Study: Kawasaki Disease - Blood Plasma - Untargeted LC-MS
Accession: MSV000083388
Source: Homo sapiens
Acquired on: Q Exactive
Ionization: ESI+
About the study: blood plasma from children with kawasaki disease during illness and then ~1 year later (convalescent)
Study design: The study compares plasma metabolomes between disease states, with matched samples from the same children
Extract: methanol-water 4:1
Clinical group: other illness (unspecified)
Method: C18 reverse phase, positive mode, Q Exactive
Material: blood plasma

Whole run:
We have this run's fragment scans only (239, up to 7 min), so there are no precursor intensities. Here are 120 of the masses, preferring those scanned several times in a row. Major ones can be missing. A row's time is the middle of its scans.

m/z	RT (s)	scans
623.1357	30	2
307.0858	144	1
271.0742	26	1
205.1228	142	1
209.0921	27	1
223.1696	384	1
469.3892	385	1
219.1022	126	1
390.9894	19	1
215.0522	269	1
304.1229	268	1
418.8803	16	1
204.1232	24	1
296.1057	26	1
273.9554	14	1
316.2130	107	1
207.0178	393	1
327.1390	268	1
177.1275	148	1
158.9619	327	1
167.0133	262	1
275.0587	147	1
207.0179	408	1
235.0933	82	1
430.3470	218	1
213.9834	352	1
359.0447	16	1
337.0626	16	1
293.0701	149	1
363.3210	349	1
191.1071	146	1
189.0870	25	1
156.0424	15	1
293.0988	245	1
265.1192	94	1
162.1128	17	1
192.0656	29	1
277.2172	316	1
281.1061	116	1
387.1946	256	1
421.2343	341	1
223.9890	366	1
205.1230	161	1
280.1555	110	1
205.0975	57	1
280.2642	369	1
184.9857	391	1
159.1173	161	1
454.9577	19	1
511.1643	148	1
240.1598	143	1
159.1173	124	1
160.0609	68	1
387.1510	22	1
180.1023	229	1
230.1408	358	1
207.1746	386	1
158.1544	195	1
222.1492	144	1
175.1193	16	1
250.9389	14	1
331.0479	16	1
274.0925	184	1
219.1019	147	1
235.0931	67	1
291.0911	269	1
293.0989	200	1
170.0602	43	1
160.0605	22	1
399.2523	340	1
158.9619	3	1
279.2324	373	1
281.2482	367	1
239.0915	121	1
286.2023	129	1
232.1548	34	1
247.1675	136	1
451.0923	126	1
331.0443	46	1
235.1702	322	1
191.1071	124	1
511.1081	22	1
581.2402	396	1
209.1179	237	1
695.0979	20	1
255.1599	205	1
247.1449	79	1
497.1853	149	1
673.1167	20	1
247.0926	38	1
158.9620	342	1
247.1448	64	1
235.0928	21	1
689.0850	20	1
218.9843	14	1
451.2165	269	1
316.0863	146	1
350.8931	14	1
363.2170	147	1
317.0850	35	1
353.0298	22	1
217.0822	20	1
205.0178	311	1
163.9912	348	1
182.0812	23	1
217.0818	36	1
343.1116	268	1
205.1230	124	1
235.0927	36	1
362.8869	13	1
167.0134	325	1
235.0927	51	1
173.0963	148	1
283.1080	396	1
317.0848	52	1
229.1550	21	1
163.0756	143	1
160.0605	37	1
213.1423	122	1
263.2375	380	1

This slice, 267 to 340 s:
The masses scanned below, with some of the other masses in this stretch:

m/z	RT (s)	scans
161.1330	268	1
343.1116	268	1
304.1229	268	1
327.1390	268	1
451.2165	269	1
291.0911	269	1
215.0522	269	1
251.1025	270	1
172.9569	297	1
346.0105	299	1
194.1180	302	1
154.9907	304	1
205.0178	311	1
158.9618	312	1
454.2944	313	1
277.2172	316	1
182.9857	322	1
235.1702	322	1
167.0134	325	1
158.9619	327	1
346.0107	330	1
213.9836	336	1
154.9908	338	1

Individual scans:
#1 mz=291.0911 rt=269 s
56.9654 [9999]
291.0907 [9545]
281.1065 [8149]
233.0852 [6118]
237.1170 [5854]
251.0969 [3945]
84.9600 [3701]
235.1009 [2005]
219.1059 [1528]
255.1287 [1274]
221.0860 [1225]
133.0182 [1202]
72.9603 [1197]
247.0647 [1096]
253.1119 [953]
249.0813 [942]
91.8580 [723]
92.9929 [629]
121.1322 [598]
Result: Likely calcium adduct ion: CaC14H19O4+. Confidence 0.89.

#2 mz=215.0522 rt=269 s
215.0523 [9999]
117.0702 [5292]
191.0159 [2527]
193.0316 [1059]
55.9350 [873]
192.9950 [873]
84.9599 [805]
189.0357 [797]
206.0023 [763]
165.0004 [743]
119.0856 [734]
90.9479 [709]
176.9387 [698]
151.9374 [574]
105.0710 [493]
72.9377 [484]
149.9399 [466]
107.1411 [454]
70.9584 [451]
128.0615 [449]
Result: Likely iron adduct ion: FeC12H15+. Confidence 0.80.

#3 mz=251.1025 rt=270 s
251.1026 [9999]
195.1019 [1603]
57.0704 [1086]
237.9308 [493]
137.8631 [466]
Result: Tentative composition C12H15N2O4+. Confidence 0.52.
Peaks: m/z 251.1026 precursor; m/z 195.1019 C11H15O3+ (loss of CN2O); m/z 57.0704 C4H9+ (loss of C8H6N2O4)

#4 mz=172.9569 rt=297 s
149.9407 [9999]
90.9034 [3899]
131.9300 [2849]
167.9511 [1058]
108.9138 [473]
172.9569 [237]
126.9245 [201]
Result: Likely inorganic or metal-containing ion. Confidence 0.80.

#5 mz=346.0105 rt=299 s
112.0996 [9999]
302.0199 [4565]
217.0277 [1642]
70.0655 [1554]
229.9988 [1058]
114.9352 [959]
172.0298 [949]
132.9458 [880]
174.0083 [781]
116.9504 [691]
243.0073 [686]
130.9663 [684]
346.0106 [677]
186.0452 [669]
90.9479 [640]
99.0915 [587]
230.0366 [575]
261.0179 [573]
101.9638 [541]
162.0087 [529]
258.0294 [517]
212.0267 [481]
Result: Losses from the precursor: CO2 to 302.0199. By mass alone: 99.0915 C5H11N2+, 70.0655 C4H8N+. Often a marker: 70.0655 (proline immonium); isomers are possible.

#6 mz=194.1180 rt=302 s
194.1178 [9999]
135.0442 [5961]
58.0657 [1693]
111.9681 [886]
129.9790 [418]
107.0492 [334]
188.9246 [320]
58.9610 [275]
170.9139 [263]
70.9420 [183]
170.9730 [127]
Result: [M]+ of C11H16NO2; best candidate, uncertain: (4-carboxyphenyl)methyl-trimethylazanium, C[N+](C)(C)Cc1ccc(C(=O)O)cc1. Confidence 0.58.
Peaks: m/z 194.1178 precursor; m/z 135.0442 C8H7O2+ (loss of C3H9N); m/z 107.0492 C7H7O+ (loss of C4H9NO); m/z 58.0657 C3H8N+ (loss of C8H8O2)
Chance of each structure for C11H16NO2 [M]+: (4-carboxyphenyl)methyl-trimethylazanium, C[N+](C)(C)Cc1ccc(C(=O)O)cc1 (58%); (3-carboxyphenyl)methyl-trimethylazanium, C[N+](C)(C)Cc1cccc(C(=O)O)c1 (6%); other (36%)

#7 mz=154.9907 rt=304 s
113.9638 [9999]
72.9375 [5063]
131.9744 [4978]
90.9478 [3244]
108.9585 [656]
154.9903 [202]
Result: Likely inorganic or metal-containing ion. Confidence 0.80.

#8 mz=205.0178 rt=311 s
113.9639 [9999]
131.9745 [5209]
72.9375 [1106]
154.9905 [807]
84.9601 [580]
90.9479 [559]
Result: Likely inorganic or metal-containing ion. Confidence 0.80.

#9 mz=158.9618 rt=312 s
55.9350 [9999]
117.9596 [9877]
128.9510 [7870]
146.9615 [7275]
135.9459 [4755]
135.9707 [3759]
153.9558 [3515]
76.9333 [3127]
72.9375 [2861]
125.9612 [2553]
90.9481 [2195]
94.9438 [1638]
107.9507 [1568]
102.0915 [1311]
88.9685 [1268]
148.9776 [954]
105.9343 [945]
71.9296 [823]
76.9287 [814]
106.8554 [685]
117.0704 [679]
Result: Likely salt cluster ion. Confidence 0.80.

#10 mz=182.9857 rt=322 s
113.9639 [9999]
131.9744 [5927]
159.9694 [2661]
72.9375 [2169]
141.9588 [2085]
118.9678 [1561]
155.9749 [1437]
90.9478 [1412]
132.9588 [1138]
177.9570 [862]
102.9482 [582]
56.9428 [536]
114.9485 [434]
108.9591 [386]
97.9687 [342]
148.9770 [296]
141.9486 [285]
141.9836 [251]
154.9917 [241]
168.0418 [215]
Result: Likely inorganic or metal-containing ion. Confidence 0.80.

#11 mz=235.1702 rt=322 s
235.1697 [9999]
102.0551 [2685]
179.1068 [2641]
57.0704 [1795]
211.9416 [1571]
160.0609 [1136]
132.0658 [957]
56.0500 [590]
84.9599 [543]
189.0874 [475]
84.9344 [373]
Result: Tentative composition C15H23O2+.

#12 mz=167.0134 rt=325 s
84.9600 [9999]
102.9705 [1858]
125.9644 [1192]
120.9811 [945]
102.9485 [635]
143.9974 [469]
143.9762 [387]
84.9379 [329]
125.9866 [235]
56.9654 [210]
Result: Likely inorganic or metal-containing ion. Confidence 0.80.

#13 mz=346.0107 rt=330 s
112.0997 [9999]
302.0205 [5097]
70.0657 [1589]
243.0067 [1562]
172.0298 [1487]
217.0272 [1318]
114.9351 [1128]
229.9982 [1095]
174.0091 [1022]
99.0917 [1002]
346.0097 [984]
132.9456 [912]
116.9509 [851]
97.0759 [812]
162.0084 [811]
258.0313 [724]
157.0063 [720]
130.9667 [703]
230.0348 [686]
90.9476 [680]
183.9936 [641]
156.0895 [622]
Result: Losses from the precursor: CO2 to 302.0205. By mass alone: 99.0917 C5H11N2+, 97.0759 C5H9N2+, 70.0657 C4H8N+. Often a marker: 70.0657 (proline immonium); isomers are possible.

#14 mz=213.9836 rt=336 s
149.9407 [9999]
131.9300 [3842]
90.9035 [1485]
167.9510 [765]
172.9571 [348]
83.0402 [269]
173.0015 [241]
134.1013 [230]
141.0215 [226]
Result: Likely inorganic or metal-containing ion. Confidence 0.80.

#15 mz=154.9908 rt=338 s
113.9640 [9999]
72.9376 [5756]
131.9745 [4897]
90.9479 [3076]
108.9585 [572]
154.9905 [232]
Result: Likely inorganic or metal-containing ion. Confidence 0.80.

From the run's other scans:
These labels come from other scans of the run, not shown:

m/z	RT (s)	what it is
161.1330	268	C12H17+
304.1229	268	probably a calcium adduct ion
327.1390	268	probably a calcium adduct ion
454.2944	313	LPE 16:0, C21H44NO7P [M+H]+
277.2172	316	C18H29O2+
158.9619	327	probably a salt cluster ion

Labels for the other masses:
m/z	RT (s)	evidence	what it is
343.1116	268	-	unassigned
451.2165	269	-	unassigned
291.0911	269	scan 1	probably a calcium adduct ion
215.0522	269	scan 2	probably an iron adduct ion
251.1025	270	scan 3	tentatively C12H15N2O4+
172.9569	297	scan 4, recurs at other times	probably an inorganic or metal-containing ion (perhaps background, or a peak's tail)
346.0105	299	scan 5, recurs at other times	unassigned (perhaps background, or a peak's tail)
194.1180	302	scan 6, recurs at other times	tentatively (4-carboxyphenyl)methyl-trimethylazanium, C11H16NO2 [M]+, usually a lab contaminant (perhaps background, or a peak's tail)
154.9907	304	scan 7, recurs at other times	probably an inorganic or metal-containing ion (perhaps background, or a peak's tail)
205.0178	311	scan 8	probably an inorganic or metal-containing ion
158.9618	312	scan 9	probably a salt cluster ion
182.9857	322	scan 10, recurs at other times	probably an inorganic or metal-containing ion (perhaps background, or a peak's tail)
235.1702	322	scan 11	tentatively C15H23O2+
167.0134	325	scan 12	probably an inorganic or metal-containing ion
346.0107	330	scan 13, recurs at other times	unassigned (perhaps background, or a peak's tail)
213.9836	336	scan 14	probably an inorganic or metal-containing ion
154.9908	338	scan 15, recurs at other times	probably an inorganic or metal-containing ion (perhaps background, or a peak's tail)